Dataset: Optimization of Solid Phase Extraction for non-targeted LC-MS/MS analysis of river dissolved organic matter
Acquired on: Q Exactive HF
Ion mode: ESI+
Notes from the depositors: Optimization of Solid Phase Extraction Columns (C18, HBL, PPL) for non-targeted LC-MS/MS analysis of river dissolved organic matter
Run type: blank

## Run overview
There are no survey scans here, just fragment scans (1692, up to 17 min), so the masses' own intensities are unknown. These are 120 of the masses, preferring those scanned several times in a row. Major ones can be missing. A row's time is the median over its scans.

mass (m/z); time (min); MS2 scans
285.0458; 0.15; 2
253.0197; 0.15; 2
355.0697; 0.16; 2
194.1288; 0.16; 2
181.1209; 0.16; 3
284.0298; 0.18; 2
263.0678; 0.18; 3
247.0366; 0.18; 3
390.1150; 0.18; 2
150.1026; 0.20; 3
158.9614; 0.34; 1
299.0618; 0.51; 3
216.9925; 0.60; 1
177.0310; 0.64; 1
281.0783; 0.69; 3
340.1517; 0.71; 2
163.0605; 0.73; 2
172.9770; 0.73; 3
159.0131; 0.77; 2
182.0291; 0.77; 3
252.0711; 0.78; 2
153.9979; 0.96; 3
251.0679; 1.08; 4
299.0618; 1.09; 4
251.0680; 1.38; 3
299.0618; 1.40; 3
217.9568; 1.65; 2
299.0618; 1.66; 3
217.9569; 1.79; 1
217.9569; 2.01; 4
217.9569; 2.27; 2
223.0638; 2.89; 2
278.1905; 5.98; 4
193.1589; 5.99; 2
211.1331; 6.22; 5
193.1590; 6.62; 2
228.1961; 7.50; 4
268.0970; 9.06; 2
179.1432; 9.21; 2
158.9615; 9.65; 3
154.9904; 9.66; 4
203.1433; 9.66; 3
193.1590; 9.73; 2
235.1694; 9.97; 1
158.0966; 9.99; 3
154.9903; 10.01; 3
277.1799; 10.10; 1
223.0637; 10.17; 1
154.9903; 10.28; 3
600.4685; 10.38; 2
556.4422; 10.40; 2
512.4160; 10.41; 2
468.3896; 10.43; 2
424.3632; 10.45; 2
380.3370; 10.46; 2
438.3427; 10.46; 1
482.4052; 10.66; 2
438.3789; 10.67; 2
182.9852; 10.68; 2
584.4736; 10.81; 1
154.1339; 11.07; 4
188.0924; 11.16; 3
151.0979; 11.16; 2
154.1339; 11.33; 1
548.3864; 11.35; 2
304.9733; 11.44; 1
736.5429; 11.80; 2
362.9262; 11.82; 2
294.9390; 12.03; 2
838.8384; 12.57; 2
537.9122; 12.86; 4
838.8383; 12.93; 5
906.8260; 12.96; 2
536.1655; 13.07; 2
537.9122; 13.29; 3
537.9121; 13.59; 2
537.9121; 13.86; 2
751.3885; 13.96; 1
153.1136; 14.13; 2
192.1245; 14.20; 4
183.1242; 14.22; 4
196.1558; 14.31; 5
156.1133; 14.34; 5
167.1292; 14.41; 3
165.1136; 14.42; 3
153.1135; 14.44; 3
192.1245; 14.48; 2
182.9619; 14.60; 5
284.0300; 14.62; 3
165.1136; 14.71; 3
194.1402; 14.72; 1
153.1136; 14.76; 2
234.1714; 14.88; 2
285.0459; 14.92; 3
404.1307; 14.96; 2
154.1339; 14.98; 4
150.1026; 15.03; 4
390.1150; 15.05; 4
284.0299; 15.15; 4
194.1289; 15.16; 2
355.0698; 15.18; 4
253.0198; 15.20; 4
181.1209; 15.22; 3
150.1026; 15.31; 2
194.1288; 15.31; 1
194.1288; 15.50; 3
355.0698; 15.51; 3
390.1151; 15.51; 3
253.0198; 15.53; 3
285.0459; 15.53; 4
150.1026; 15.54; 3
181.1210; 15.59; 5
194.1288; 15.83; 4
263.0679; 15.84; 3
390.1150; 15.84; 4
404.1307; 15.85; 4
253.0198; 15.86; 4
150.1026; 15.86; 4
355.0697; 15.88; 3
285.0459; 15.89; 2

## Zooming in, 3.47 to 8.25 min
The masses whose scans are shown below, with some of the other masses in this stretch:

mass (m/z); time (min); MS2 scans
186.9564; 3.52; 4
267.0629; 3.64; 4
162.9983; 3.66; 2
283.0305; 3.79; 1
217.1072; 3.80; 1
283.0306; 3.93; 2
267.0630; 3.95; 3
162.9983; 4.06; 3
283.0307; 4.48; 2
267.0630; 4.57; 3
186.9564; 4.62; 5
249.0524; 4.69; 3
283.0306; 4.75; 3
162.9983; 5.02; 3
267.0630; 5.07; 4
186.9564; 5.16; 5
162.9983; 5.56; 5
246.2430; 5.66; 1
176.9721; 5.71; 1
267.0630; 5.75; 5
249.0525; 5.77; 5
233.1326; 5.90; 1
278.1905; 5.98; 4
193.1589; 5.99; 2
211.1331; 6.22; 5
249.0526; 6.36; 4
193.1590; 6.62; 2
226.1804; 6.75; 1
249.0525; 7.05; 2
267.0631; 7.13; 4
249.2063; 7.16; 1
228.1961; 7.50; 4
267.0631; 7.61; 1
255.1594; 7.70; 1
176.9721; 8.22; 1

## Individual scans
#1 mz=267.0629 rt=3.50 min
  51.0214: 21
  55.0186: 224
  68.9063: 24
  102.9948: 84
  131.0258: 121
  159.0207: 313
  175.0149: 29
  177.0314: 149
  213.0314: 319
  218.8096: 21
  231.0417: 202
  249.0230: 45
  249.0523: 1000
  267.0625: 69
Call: Tentatively 3-[bis(2-carboxyethyl)phosphoryl]propanoic acid, O=C(O)CCP(=O)(CCC(=O)O)CCC(=O)O (C9H15O7P, [M+H]+). Estimated probability 0.55. Likely class: Carboxylic acids and derivatives.
Annotated peaks:
267.0625 C9H16O7P+ (precursor)
249.0523 C9H14O6P+
231.0417 C9H12O5P+
213.0314 C9H10O4P+
177.0314 C6H10O4P+
159.0207 C6H8O3P+
55.0186 C3H3O+
Ranked candidates for C9H15O7P [M+H]+:
3-[bis(2-carboxyethyl)phosphoryl]propanoic acid, O=C(O)CCP(=O)(CCC(=O)O)CCC(=O)O (0.55)
other (0.45)

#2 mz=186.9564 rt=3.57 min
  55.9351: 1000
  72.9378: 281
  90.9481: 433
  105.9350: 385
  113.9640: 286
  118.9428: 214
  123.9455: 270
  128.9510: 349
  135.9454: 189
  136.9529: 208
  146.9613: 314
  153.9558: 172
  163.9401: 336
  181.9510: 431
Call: Reads as inorganic or metal-containing ion. Estimated probability 0.80.

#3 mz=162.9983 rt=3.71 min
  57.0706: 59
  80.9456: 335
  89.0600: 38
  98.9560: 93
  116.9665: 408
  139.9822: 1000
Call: Reads as inorganic or metal-containing ion. Estimated probability 0.80.

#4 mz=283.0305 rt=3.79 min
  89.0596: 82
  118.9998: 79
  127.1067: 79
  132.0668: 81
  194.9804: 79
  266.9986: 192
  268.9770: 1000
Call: Reads as inorganic or metal-containing ion. A better scan would help confirm this. Estimated probability 0.78.

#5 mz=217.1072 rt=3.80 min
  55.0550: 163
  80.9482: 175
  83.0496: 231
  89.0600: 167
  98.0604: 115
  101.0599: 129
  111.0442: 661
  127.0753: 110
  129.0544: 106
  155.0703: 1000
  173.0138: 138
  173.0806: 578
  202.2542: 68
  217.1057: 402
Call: Likely formula C10H16O5 ([M+H]+, ion C10H17O5+). Estimated probability 0.78.
Annotated peaks:
217.1057 C10H17O5+ (precursor)
173.0806 C8H13O4+
155.0703 C8H11O3+
129.0544 C6H9O3+
127.0753 C7H11O2+
111.0442 C6H7O2+
101.0599 C5H9O2+
89.0600 C4H9O2+
83.0496 C5H7O+
55.0550 C4H7+

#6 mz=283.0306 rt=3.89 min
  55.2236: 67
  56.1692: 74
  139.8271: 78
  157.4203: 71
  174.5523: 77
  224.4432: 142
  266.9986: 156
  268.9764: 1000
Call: Reads as inorganic or metal-containing ion. A better scan would help confirm this. Estimated probability 0.78.

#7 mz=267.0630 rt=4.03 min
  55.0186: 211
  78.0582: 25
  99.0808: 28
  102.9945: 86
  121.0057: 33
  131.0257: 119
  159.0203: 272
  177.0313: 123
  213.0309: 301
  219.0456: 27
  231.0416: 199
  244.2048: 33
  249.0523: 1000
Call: Tentatively 3-[bis(2-carboxyethyl)phosphoryl]propanoic acid, O=C(O)CCP(=O)(CCC(=O)O)CCC(=O)O (C9H15O7P, [M+H]+). Estimated probability 0.55.
Annotated peaks:
249.0523 C9H14O6P+
231.0416 C9H12O5P+
213.0309 C9H10O4P+
177.0313 C6H10O4P+
159.0203 C6H8O3P+
55.0186 C3H3O+
Ranked candidates for C9H15O7P [M+H]+:
3-[bis(2-carboxyethyl)phosphoryl]propanoic acid, O=C(O)CCP(=O)(CCC(=O)O)CCC(=O)O (0.55)
other (0.45)

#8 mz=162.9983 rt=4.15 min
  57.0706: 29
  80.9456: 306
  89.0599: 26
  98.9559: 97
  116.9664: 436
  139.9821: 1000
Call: Reads as inorganic or metal-containing ion. Estimated probability 0.80.

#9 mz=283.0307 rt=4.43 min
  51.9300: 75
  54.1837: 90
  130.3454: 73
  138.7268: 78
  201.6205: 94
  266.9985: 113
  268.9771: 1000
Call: Reads as inorganic or metal-containing ion. A better scan would help confirm this. Estimated probability 0.78.

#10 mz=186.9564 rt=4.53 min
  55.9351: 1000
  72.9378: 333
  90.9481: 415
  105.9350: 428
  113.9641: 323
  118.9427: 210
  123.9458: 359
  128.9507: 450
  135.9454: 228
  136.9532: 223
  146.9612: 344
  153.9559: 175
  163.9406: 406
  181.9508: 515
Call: Reads as inorganic or metal-containing ion. Estimated probability 0.80.

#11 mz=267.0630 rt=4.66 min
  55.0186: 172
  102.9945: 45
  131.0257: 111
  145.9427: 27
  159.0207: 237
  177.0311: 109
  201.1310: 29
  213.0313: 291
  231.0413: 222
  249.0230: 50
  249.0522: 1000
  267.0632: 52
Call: Tentatively 3-[bis(2-carboxyethyl)phosphoryl]propanoic acid, O=C(O)CCP(=O)(CCC(=O)O)CCC(=O)O (C9H15O7P, [M+H]+). Estimated probability 0.55.
Annotated peaks:
267.0632 C9H16O7P+ (precursor)
249.0522 C9H14O6P+
213.0313 C9H10O4P+
177.0311 C6H10O4P+
159.0207 C6H8O3P+
55.0186 C3H3O+
Ranked candidates for C9H15O7P [M+H]+:
3-[bis(2-carboxyethyl)phosphoryl]propanoic acid, O=C(O)CCP(=O)(CCC(=O)O)CCC(=O)O (0.55)
other (0.45)

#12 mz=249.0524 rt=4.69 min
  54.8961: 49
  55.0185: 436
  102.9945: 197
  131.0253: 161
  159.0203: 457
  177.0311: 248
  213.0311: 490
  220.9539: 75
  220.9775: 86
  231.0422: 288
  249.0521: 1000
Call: Ion formula probably C9H14O6P+. Estimated probability 0.79.
Annotated peaks:
249.0521 C9H14O6P+ (precursor)
231.0422 C9H12O5P+
213.0311 C9H10O4P+
177.0311 C6H10O4P+
159.0203 C6H8O3P+
55.0185 C3H3O+

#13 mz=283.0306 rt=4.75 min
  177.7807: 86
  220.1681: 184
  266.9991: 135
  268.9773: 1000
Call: Reads as inorganic or metal-containing ion. Estimated probability 0.65.

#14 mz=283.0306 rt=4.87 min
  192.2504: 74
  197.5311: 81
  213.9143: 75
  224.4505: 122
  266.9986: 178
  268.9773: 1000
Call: Reads as inorganic or metal-containing ion. A better scan would help confirm this. Estimated probability 0.78.

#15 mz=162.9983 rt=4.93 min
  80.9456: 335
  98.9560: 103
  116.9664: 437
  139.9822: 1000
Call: Reads as inorganic or metal-containing ion. Estimated probability 0.80.

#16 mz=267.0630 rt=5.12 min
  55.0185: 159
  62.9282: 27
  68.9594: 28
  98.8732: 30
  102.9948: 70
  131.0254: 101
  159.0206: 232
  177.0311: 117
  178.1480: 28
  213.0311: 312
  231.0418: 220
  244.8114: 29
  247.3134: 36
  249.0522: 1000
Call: Tentatively 3-[bis(2-carboxyethyl)phosphoryl]propanoic acid, O=C(O)CCP(=O)(CCC(=O)O)CCC(=O)O (C9H15O7P, [M+H]+). Estimated probability 0.55. Likely class: Carboxylic acids and derivatives.
Annotated peaks:
249.0522 C9H14O6P+
231.0418 C9H12O5P+
213.0311 C9H10O4P+
177.0311 C6H10O4P+
159.0206 C6H8O3P+
55.0185 C3H3O+
Ranked candidates for C9H15O7P [M+H]+:
3-[bis(2-carboxyethyl)phosphoryl]propanoic acid, O=C(O)CCP(=O)(CCC(=O)O)CCC(=O)O (0.55)
other (0.45)

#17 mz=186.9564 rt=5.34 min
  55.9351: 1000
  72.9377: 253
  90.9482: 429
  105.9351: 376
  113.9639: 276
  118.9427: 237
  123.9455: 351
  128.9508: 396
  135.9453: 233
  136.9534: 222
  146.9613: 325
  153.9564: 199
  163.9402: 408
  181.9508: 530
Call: Reads as inorganic or metal-containing ion. Estimated probability 0.80.

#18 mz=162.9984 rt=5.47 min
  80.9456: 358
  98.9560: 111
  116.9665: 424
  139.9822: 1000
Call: Reads as inorganic or metal-containing ion. Estimated probability 0.80.

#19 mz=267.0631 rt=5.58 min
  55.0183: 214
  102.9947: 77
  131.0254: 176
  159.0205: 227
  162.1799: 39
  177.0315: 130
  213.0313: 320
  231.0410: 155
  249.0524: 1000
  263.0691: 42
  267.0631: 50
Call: Tentatively 3-[bis(2-carboxyethyl)phosphoryl]propanoic acid, O=C(O)CCP(=O)(CCC(=O)O)CCC(=O)O (C9H15O7P, [M+H]+). Estimated probability 0.55.
Annotated peaks:
267.0631 C9H16O7P+ (precursor)
249.0524 C9H14O6P+
213.0313 C9H10O4P+
177.0315 C6H10O4P+
159.0205 C6H8O3P+
55.0183 C3H3O+
Ranked candidates for C9H15O7P [M+H]+:
3-[bis(2-carboxyethyl)phosphoryl]propanoic acid, O=C(O)CCP(=O)(CCC(=O)O)CCC(=O)O (0.55)
other (0.45)

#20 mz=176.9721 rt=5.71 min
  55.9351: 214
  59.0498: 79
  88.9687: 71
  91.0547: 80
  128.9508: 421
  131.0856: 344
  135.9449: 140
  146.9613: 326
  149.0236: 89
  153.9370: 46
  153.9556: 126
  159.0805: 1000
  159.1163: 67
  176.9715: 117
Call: Probably not a sample metabolite as such: iron adduct ion, FeC3H7NO4+. Estimated probability 0.76.

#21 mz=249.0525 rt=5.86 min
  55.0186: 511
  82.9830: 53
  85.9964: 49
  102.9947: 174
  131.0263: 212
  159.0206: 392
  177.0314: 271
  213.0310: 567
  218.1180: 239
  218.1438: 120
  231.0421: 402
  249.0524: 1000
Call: Ion formula probably C9H14O6P+. Estimated probability 0.79.
Annotated peaks:
249.0524 C9H14O6P+ (precursor)
231.0421 C9H12O5P+
213.0310 C9H10O4P+
177.0314 C6H10O4P+
159.0206 C6H8O3P+
55.0186 C3H3O+

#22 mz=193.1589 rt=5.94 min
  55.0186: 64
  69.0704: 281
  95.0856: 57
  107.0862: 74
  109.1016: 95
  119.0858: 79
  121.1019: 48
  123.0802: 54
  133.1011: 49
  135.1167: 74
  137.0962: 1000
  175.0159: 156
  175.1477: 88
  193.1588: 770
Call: Tentatively Ionone, CC(=O)C=CC1C(C)=CCCC1(C)C (C13H20O, [M+H]+). Estimated probability 0.54.
Annotated peaks:
193.1588 C13H21O+ (precursor)
175.1477 C13H19+
137.0962 C9H13O+
135.1167 C10H15+
133.1011 C10H13+
123.0802 C8H11O+
121.1019 C9H13+
119.0858 C9H11+
109.1016 C8H13+
107.0862 C8H11+
95.0856 C7H11+
69.0704 C5H9+
55.0186 C3H3O+
Ranked candidates for C13H20O [M+H]+:
Ionone, CC(=O)C=CC1C(C)=CCCC1(C)C (0.54)
Cycloionone, CC1=CC=C2C(C)(C)CCCC2(C)O1 (0.06)
other (0.40)

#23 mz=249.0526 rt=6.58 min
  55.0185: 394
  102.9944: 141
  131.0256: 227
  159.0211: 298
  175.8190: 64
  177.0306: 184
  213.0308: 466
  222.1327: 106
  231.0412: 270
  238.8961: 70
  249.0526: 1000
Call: Ion formula probably C9H14O6P+. Estimated probability 0.79.
Annotated peaks:
249.0526 C9H14O6P+ (precursor)
213.0308 C9H10O4P+
159.0211 C6H8O3P+
55.0185 C3H3O+

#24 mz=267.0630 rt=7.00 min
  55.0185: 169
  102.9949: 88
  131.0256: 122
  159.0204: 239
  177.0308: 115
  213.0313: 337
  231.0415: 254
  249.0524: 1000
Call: Tentatively 3-[bis(2-carboxyethyl)phosphoryl]propanoic acid, O=C(O)CCP(=O)(CCC(=O)O)CCC(=O)O (C9H15O7P, [M+H]+). Estimated probability 0.55.
Annotated peaks:
249.0524 C9H14O6P+
231.0415 C9H12O5P+
213.0313 C9H10O4P+
177.0308 C6H10O4P+
159.0204 C6H8O3P+
55.0185 C3H3O+
Ranked candidates for C9H15O7P [M+H]+:
3-[bis(2-carboxyethyl)phosphoryl]propanoic acid, O=C(O)CCP(=O)(CCC(=O)O)CCC(=O)O (0.55)
other (0.45)

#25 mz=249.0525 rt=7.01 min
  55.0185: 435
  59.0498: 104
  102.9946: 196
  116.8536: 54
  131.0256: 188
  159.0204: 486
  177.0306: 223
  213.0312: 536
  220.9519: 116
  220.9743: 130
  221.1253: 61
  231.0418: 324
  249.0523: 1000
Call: Ion formula probably C9H14O6P+. Estimated probability 0.79.
Annotated peaks:
249.0523 C9H14O6P+ (precursor)
231.0418 C9H12O5P+
213.0312 C9H10O4P+
159.0204 C6H8O3P+
59.0498 C3H7O+
55.0185 C3H3O+

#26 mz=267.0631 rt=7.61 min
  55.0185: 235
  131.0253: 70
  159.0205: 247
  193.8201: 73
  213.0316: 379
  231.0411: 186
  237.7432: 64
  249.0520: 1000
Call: Tentatively 3-[bis(2-carboxyethyl)phosphoryl]propanoic acid, O=C(O)CCP(=O)(CCC(=O)O)CCC(=O)O (C9H15O7P, [M+H]+). Estimated probability 0.54.
Annotated peaks:
249.0520 C9H14O6P+
213.0316 C9H10O4P+
159.0205 C6H8O3P+
55.0185 C3H3O+
Ranked candidates for C9H15O7P [M+H]+:
3-[bis(2-carboxyethyl)phosphoryl]propanoic acid, O=C(O)CCP(=O)(CCC(=O)O)CCC(=O)O (0.54)
other (0.46)

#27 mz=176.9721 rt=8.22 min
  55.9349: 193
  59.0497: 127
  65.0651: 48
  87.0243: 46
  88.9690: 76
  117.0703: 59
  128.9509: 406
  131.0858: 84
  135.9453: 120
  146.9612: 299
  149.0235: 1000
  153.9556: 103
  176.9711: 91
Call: Reads as inorganic or metal-containing ion. A better scan would help confirm this. Estimated probability 0.78.

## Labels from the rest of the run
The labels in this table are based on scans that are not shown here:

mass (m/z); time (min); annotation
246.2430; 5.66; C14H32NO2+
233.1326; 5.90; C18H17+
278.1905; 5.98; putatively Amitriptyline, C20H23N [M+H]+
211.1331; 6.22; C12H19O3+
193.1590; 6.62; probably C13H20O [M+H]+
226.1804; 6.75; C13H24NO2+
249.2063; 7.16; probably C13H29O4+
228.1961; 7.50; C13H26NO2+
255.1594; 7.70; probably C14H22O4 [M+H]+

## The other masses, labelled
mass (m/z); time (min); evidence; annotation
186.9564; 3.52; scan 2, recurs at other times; probably an inorganic or metal-containing ion (perhaps background, or a peak's tail)
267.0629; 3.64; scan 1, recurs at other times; tentatively 3-[bis(2-carboxyethyl)phosphoryl]propanoic acid, C9H15O7P [M+H]+ (perhaps background, or a peak's tail)
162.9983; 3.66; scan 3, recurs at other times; probably an inorganic or metal-containing ion (perhaps background, or a peak's tail)
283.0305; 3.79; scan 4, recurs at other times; probably an inorganic or metal-containing ion (perhaps background, or a peak's tail)
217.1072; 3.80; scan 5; probably C10H16O5 [M+H]+
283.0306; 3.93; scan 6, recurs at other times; probably an inorganic or metal-containing ion (perhaps background, or a peak's tail)
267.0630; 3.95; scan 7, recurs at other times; tentatively 3-[bis(2-carboxyethyl)phosphoryl]propanoic acid, C9H15O7P [M+H]+ (perhaps background, or a peak's tail)
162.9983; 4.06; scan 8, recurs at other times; probably an inorganic or metal-containing ion (perhaps background, or a peak's tail)
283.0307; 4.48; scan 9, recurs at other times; probably an inorganic or metal-containing ion (perhaps background, or a peak's tail)
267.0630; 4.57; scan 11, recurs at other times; tentatively 3-[bis(2-carboxyethyl)phosphoryl]propanoic acid, C9H15O7P [M+H]+ (perhaps background, or a peak's tail)
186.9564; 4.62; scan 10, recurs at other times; probably an inorganic or metal-containing ion (perhaps background, or a peak's tail)
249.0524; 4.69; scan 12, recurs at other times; tentatively C9H14O6P+ (perhaps background, or a peak's tail)
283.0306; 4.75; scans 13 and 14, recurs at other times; probably an inorganic or metal-containing ion (perhaps background, or a peak's tail)
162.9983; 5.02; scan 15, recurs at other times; probably an inorganic or metal-containing ion (perhaps background, or a peak's tail)
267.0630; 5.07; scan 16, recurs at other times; tentatively 3-[bis(2-carboxyethyl)phosphoryl]propanoic acid, C9H15O7P [M+H]+ (perhaps background, or a peak's tail)
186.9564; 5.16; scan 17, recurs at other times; probably an inorganic or metal-containing ion (perhaps background, or a peak's tail)
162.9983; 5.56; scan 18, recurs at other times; probably an inorganic or metal-containing ion (perhaps background, or a peak's tail)
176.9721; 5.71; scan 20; probably an iron adduct ion
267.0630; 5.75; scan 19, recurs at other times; tentatively 3-[bis(2-carboxyethyl)phosphoryl]propanoic acid, C9H15O7P [M+H]+ (perhaps background, or a peak's tail)
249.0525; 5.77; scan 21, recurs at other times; tentatively C9H14O6P+ (perhaps background, or a peak's tail)
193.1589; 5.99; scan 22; tentatively Ionone, C13H20O [M+H]+
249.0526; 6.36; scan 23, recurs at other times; tentatively C9H14O6P+ (perhaps background, or a peak's tail)
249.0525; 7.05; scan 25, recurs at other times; tentatively C9H14O6P+ (perhaps background, or a peak's tail)
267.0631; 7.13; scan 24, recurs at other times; tentatively 3-[bis(2-carboxyethyl)phosphoryl]propanoic acid, C9H15O7P [M+H]+ (perhaps background, or a peak's tail)
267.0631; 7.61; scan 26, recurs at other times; tentatively 3-[bis(2-carboxyethyl)phosphoryl]propanoic acid, C9H15O7P [M+H]+ (perhaps background, or a peak's tail)
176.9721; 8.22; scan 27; probably an inorganic or metal-containing ion